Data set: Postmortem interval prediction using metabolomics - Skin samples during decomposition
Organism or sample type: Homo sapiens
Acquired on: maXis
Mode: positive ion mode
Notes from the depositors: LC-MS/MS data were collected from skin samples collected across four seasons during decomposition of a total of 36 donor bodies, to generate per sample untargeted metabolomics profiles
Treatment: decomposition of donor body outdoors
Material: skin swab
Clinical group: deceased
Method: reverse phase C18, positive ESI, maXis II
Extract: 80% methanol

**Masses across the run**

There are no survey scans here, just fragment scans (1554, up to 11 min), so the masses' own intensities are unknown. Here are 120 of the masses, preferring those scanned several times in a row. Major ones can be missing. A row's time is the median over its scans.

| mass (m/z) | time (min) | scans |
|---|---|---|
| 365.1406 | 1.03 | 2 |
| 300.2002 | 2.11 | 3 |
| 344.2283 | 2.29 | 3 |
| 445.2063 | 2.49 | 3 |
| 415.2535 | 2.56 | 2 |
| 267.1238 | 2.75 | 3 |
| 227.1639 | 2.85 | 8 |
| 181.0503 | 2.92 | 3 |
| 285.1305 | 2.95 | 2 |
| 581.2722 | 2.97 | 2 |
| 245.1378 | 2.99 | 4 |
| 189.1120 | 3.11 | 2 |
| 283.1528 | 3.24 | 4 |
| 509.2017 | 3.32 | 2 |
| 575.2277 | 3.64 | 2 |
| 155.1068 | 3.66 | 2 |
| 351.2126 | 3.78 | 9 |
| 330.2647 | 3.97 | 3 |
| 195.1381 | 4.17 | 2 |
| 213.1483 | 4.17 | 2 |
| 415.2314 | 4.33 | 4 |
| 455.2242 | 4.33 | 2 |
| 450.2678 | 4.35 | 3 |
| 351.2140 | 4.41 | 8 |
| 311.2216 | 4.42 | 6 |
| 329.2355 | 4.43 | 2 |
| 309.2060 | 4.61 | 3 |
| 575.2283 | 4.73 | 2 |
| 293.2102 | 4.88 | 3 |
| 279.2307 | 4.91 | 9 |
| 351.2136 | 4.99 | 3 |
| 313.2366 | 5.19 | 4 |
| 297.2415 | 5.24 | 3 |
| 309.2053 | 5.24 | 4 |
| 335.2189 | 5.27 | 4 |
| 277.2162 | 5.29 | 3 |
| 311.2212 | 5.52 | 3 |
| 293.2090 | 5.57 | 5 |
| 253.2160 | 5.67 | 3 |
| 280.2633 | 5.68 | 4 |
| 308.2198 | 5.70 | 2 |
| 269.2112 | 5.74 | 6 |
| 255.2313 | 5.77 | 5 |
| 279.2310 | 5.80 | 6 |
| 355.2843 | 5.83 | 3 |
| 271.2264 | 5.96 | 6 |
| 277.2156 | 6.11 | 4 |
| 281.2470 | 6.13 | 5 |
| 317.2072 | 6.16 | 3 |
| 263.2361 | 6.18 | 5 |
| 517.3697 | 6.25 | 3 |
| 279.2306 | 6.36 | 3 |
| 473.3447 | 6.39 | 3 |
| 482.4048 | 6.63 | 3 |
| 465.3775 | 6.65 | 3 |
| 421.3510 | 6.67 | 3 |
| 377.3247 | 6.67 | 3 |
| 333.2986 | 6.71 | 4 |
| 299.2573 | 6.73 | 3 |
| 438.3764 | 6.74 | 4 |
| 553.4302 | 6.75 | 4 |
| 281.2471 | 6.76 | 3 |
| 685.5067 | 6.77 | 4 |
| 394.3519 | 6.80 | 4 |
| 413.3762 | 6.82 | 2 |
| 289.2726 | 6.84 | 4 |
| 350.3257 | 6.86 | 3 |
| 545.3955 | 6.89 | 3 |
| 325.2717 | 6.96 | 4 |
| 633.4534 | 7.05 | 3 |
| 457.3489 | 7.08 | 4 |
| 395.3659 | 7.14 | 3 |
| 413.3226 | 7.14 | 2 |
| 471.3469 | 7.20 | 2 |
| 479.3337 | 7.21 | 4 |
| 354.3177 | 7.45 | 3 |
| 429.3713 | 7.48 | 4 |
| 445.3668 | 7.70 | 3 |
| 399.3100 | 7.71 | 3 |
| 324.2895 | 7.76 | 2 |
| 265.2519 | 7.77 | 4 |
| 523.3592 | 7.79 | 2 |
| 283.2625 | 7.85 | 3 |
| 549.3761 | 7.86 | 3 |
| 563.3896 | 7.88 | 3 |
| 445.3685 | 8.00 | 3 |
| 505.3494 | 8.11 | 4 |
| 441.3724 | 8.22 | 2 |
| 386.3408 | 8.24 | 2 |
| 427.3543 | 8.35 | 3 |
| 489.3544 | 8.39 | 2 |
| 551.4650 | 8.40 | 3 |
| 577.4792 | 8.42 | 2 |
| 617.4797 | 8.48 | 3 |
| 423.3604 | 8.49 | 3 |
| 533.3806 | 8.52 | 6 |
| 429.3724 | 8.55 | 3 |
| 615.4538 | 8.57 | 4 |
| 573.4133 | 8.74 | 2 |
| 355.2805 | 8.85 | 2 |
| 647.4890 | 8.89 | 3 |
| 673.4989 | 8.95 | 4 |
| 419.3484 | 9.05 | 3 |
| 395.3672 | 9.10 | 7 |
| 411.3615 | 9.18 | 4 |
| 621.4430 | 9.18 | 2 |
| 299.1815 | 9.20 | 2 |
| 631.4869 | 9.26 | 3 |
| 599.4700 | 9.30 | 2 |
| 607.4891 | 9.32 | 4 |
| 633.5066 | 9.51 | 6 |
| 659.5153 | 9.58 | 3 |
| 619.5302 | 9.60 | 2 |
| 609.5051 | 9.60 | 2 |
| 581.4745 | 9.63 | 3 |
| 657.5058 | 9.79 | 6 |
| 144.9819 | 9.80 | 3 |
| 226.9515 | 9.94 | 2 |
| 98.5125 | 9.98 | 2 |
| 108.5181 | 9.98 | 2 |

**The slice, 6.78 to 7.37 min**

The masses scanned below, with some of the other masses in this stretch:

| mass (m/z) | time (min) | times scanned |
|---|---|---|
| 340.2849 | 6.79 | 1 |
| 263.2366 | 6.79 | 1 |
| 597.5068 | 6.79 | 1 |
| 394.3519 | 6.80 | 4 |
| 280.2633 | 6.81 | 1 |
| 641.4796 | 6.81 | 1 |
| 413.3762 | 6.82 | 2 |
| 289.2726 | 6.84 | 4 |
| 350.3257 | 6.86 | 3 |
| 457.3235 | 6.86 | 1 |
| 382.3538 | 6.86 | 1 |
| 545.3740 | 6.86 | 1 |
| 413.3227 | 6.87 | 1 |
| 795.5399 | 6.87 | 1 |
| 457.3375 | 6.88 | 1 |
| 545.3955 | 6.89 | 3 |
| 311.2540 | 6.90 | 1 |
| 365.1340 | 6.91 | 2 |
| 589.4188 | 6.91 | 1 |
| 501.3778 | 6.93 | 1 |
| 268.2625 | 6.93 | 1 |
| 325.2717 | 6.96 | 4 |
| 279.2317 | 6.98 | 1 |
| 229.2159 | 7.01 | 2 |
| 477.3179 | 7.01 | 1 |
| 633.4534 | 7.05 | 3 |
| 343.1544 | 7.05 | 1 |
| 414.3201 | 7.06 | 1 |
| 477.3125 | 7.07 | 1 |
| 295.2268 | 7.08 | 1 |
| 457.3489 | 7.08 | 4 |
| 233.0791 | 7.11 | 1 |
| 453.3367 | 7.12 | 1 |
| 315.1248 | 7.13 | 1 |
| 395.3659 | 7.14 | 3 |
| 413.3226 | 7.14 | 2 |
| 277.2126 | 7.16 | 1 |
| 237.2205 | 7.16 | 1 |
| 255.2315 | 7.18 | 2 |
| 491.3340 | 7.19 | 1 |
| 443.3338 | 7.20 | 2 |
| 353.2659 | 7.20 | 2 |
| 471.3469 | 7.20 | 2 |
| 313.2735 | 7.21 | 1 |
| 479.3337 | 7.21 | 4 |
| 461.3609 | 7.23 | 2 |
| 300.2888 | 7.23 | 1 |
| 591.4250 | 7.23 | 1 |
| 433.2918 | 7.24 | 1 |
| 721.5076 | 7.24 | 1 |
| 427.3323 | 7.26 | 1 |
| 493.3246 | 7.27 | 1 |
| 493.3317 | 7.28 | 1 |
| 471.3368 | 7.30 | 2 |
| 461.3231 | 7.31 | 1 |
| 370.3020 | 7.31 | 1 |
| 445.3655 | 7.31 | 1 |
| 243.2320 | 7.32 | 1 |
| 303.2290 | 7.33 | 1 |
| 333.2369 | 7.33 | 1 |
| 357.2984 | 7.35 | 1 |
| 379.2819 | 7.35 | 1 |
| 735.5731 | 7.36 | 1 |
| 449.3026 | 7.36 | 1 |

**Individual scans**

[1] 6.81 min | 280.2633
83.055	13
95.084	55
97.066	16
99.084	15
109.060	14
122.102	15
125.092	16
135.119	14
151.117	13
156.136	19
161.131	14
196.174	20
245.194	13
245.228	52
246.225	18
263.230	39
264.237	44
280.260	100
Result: Losses from the precursor: H2O + NH3 to 245.228. No formula scored well. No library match.

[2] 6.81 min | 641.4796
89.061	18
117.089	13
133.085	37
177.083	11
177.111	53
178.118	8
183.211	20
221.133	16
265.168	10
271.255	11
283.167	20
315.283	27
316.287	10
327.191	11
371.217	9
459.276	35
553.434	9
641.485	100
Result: Ion C33H69O11+, likely [M+H]+ of C33H68O11; structure open.
Candidates for C33H68O11 [M+H]+, with the chance of each:
  C13-Alcohol-10-ethoxylate, CCCCCCCCCCCCCOCCOCCOCCOCCOCCOCCOCCOCCOCCOCCO 0.16
  CC(C)CCCCCCCCCCOCCOCCOCCOCCOCCOCCOCCOCCOCCOCCO 0.05
  none of these 0.79
Peaks:
  m/z 89.061 C4H9O2+
  m/z 133.085 C6H13O3+
  m/z 177.111 C8H17O4+
  m/z 183.211 C13H27+
  m/z 221.133 C17H17+
  m/z 265.168 C12H25O6+
  m/z 283.167 C19H23O2+
  m/z 459.276 C20H43O11+ loss of C13H26
  m/z 553.434 C29H61O9+ loss of C4H8O2
  m/z 641.485 C33H69O11+ (precursor)

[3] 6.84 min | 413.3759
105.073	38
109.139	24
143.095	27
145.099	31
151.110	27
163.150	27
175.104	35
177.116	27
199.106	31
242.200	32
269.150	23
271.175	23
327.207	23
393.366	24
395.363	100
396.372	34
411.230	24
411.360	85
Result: Composition C29H49O+; not identified further. This scan alone may not settle the call.

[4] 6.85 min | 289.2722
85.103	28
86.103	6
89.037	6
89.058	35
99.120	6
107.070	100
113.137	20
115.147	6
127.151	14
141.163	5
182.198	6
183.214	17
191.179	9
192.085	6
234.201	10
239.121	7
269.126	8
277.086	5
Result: Ion C17H37O3+, likely [M+H]+ of C17H36O3; structure open. This scan alone may not settle the call.
Candidates for C17H36O3 [M+H]+, with the chance of each:
  2-(2-tridecoxyethoxy)ethanol, CCCCCCCCCCCCCOCCOCCO 0.10
  none of these 0.90
Peaks:
  m/z 85.103 C6H13+
  m/z 107.070 C4H11O3+ loss of C13H26
  m/z 115.147 C8H19+ loss of C9H18O3
  m/z 141.163 C10H21+ loss of C7H16O3
  m/z 191.179 C14H23+

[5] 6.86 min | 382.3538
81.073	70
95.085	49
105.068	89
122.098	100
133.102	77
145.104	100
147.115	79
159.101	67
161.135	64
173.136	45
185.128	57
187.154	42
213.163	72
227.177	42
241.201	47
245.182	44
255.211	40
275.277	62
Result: Ion formula probably C28H45+. What was isolated is the M+1 isotope of that ion.

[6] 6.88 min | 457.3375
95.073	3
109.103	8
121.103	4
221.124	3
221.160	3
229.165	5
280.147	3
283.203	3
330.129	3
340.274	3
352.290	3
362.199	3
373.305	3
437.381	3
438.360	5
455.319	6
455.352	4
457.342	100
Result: By mass alone: 121.103 C9H13+, 109.103 C8H13+. No formula scored well. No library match.

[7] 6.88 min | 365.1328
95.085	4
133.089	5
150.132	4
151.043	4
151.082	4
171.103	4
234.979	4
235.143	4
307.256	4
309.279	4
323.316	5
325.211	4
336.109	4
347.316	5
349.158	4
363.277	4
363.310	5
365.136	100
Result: Ion formula probably C20H22NaO5+. This ion alone may not settle the call.

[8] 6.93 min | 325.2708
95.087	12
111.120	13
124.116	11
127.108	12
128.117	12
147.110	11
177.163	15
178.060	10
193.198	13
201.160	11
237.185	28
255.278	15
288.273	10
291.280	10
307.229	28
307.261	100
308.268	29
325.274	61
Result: Ion C20H37O3+, likely [M+H]+ of C20H36O3; structure open. This scan alone may not settle the call.
Candidates for C20H36O3 [M+H]+, with the chance of each:
  CC(CCC1C(C)(O)CCC2C(C)(C)CCCC21C)CC(=O)O 0.31
  none of these 0.69
Peaks:
  m/z 95.087 C7H11+
  m/z 177.163 C13H21+ loss of C7H16O3
  m/z 237.185 C15H25O2+ loss of C5H12O
  m/z 307.261 C20H35O2+ loss of H2O
  m/z 325.274 C20H37O3+ (precursor)

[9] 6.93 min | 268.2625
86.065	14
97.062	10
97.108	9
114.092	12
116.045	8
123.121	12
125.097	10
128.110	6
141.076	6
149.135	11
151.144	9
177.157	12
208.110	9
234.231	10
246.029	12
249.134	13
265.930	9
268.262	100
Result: Ion formula probably C17H34NO+. This scan alone may not settle the call.

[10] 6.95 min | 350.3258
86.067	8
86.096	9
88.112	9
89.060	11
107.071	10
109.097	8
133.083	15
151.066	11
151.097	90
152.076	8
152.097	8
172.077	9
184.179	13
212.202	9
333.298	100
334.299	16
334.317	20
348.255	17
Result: Ion formula probably C19H44NO4+.
Candidates for C19H40O4 [M+NH4]+, with the chance of each:
  2-[2-(2-tridecoxyethoxy)ethoxy]ethanol, CCCCCCCCCCCCCOCCOCCOCCO 0.47
  none of these 0.53
Peaks:
  m/z 107.071 C4H11O3+
  m/z 151.097 C6H15O4+ loss of C13H29N
  m/z 333.298 C19H41O4+ loss of NH3

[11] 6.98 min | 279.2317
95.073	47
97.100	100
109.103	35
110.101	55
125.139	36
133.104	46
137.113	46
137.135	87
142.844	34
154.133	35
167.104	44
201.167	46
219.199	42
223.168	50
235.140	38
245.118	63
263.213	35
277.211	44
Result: Losses from the precursor: C4H8 to 223.168. By mass alone: 97.100 C7H13+. No formula scored well. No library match.

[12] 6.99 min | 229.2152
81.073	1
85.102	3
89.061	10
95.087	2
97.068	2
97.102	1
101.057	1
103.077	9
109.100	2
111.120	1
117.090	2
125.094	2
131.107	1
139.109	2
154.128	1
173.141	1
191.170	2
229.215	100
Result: Ion C14H29O2+, likely [M+H]+ of C14H28O2; structure open. Likely class: Fatty Acyls. This scan alone may not settle the call.
Peaks:
  m/z 85.102 C6H13+ loss of C8H16O2
  m/z 97.102 C7H13+ loss of C7H16O2
  m/z 103.077 C5H11O2+ loss of C9H18
  m/z 109.100 C8H13+
  m/z 117.090 C6H13O2+ loss of C8H16
  m/z 131.107 C7H15O2+ loss of C7H14
  m/z 229.215 C14H29O2+ (precursor)

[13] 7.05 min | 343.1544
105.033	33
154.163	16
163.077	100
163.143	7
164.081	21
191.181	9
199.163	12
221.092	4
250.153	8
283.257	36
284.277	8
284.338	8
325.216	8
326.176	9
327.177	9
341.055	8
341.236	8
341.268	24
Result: [M+H]+ of C20H22O5, probably Di(propylene glycol) dibenzoate, CC(COCC(C)OC(=O)c1ccccc1)OC(=O)c1ccccc1.
Candidates for C20H22O5 [M+H]+, with the chance of each:
  Di(propylene glycol) dibenzoate, CC(COCC(C)OC(=O)c1ccccc1)OC(=O)c1ccccc1 0.81
  none of these 0.19
Peaks:
  m/z 105.033 C7H5O+ benzoyl
  m/z 163.077 C10H11O2+ from *CC(C)OC(=O)c1ccccc1

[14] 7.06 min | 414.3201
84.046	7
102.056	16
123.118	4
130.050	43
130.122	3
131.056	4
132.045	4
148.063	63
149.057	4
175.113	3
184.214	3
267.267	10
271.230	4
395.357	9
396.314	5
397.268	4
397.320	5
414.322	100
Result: Likely Glu-C18:0, CCCCCCCCCCCCCCCCCC(=O)NC(CCC(=O)O)C(=O)O or a close isomer (C23H43NO5, [M+H]+).

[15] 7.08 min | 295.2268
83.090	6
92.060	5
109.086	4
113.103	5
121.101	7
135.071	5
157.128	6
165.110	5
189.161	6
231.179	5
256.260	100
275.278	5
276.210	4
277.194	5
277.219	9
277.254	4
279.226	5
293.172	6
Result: Ion formula probably C18H31O3+. Much of the strong signal is not assigned to this ion.

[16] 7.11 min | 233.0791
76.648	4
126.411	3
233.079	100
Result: Ion formula probably C11H14NaO4+. This scan alone may not settle the call.

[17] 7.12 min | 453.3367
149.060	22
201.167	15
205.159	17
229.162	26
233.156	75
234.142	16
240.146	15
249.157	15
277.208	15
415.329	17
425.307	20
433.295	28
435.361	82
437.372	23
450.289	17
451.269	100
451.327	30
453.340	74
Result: Ion formula probably C30H45O3+. This ion alone may not settle the call. Much of the strong signal is not assigned to this ion.

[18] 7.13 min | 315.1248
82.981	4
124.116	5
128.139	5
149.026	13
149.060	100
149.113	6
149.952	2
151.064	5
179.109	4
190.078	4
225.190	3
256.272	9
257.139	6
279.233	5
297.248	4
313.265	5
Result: Tentatively Diethylene glycol dibenzoate, O=C(OCCOCCOC(=O)c1ccccc1)c1ccccc1 (C18H18O5, [M+H]+). This scan alone may not settle the call.
Candidates for C18H18O5 [M+H]+, with the chance of each:
  Diethylene glycol dibenzoate, O=C(OCCOCCOC(=O)c1ccccc1)c1ccccc1 0.61
  none of these 0.39
Peaks:
  m/z 149.060 C9H9O2+ loss of C9H10O3

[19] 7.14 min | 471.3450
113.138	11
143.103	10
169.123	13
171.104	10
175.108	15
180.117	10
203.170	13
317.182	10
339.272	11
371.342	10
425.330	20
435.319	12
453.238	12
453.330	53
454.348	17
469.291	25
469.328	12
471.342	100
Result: Ion formula probably C30H47O4+. This scan alone may not settle the call.

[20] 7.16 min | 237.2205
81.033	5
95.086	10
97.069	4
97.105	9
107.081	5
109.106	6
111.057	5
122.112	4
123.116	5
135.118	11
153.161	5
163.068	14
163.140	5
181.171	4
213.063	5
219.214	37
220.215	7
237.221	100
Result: Ion formula probably C16H29O+.

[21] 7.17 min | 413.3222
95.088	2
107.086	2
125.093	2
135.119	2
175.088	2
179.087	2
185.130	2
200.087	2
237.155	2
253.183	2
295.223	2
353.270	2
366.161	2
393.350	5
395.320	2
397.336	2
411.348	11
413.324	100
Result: Ion formula probably C24H45O5+. This scan alone may not settle the call.

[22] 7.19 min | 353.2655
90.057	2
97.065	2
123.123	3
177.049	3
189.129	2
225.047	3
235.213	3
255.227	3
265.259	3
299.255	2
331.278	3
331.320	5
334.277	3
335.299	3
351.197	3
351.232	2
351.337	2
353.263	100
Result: Ion formula probably C19H38NaO4+. This ion alone may not settle the call.

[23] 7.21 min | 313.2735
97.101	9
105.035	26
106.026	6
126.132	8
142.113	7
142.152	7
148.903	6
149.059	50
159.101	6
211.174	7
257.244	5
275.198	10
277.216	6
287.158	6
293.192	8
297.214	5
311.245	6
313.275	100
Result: Composition C19H37O3+; not identified further. This scan alone may not settle the call.

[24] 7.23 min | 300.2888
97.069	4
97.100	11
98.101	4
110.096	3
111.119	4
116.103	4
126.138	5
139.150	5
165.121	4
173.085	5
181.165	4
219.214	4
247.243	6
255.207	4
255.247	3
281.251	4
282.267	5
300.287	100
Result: Ion formula probably C18H38NO2+.

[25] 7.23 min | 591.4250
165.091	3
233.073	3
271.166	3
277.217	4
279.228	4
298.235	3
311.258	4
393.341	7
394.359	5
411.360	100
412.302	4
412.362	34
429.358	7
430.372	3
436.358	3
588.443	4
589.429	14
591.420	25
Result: Ion formula probably C35H59O7+.
Peaks:
  m/z 277.217 C18H29O2+
  m/z 311.258 C19H35O3+
  m/z 393.341 C25H45O3+ loss of C10H14O4
  m/z 411.360 C29H47O+ loss of C6H12O6
  m/z 429.358 C25H49O5+ loss of C10H10O2
  m/z 591.420 C35H59O7+ (precursor)

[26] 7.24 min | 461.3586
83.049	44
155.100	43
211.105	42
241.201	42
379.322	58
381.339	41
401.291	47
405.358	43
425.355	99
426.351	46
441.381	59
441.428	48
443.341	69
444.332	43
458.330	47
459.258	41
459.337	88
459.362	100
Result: Ion formula probably C29H49O4+. This scan alone may not settle the call.

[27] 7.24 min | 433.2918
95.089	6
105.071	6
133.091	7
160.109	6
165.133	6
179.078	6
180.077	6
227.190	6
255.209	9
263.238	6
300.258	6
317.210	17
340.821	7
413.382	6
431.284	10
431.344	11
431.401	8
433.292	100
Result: Ion formula probably C24H42NaO5+. This ion alone may not settle the call.

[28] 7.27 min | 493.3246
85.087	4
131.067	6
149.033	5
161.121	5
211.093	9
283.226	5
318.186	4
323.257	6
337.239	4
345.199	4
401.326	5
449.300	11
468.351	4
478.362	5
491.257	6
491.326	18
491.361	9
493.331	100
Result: Ion formula probably C30H46NaO4+. This ion alone may not settle the call.

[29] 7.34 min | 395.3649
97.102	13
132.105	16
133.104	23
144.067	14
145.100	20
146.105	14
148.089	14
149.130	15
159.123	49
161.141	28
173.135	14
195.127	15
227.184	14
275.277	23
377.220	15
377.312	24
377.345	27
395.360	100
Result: By mass alone: 161.141 C6H17N4O+, 97.102 C7H13+. No formula scored well. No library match.

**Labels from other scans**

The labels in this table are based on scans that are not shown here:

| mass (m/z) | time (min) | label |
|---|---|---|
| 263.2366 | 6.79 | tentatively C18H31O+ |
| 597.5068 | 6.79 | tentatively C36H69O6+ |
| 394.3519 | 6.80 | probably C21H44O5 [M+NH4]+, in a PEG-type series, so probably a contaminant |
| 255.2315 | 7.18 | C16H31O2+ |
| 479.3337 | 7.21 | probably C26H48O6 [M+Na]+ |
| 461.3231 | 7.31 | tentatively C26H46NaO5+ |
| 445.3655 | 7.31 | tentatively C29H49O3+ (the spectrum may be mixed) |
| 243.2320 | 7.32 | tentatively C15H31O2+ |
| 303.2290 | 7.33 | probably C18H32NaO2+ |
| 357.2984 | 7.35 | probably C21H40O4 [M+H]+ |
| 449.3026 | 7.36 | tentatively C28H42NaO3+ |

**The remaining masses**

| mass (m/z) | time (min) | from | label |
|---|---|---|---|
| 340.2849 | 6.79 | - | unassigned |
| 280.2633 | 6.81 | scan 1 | unassigned |
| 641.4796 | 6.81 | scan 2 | probably C33H68O11 [M+H]+ |
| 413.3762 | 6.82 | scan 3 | probably C29H49O+ |
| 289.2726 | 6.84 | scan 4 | probably C17H36O3 [M+H]+, in a PEG-type series, so probably a contaminant |
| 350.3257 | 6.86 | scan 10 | tentatively C19H44NO4+, in a PEG-type series, so probably a contaminant |
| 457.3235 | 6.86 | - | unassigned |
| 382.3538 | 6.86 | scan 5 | perhaps an isotope peak of C28H45+ |
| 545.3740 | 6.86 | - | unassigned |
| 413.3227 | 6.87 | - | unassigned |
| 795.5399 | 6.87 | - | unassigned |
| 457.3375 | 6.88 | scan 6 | unassigned |
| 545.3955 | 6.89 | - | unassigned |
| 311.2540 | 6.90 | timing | probably [M+Na]+ of the molecule that gives 289.2726 (C17H36O3), in a PEG-type series, so probably a contaminant |
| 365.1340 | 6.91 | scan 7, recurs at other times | tentatively C20H22NaO5+ (perhaps background, or a peak's tail) |
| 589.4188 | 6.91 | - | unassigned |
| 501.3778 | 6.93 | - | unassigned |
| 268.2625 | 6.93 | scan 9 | tentatively C17H34NO+ |
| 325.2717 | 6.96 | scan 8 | probably C20H36O3 [M+H]+ |
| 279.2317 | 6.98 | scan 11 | unassigned |
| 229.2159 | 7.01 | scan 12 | probably C14H28O2 [M+H]+ |
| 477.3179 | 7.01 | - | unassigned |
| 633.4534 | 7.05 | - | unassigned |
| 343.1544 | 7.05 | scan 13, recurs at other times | likely Di(propylene glycol) dibenzoate, C20H22O5 [M+H]+, usually a lab contaminant (perhaps background, or a peak's tail) |
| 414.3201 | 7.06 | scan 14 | likely Glu-C18:0 or an isomer, C23H43NO5 [M+H]+ |
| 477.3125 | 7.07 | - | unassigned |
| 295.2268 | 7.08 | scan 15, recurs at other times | tentatively C18H31O3+ (the spectrum may be mixed) (perhaps background, or a peak's tail) |
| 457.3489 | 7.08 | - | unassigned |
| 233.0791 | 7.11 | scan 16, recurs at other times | tentatively C11H14NaO4+ (perhaps background, or a peak's tail) |
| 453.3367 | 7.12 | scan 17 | tentatively C30H45O3+ (the spectrum may be mixed) |
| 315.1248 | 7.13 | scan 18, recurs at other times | tentatively Diethylene glycol dibenzoate, C18H18O5 [M+H]+, usually a lab contaminant (perhaps background, or a peak's tail) |
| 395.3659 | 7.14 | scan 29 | unassigned |
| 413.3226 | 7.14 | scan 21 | tentatively C24H45O5+ |
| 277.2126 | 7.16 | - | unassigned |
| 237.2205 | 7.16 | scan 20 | tentatively C16H29O+ |
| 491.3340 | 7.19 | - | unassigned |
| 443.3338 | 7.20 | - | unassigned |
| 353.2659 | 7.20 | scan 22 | tentatively C19H38NaO4+ |
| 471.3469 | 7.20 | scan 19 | tentatively C30H47O4+ |
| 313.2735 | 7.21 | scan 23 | probably C19H37O3+ |
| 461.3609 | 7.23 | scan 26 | tentatively C29H49O4+ |
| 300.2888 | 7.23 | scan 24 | tentatively C18H38NO2+ |
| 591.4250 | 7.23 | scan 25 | tentatively C35H59O7+ |
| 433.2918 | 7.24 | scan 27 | tentatively C24H42NaO5+ |
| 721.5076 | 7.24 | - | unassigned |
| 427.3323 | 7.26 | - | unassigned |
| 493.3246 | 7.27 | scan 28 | tentatively C30H46NaO4+ |
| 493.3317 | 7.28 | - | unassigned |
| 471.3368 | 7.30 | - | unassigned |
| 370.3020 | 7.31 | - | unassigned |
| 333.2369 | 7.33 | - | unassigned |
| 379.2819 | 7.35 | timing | probably [M+Na]+ of the molecule that gives 357.2984 (C21H40O4) |
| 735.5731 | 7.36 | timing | probably [2M+Na]+ of the molecule that gives 357.2984 (C21H40O4) |

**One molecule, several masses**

- At 6.84 min, 2 masses probably come from one molecule, C17H36O3, in a PEG-type series, so probably a contaminant: 289.2726 [M+H]+ and 311.2540 [M+Na]+.
- At 7.35 min, 3 masses probably come from one molecule, C21H40O4: 357.2984 [M+H]+, 379.2819 [M+Na]+ and 735.5731 [2M+Na]+.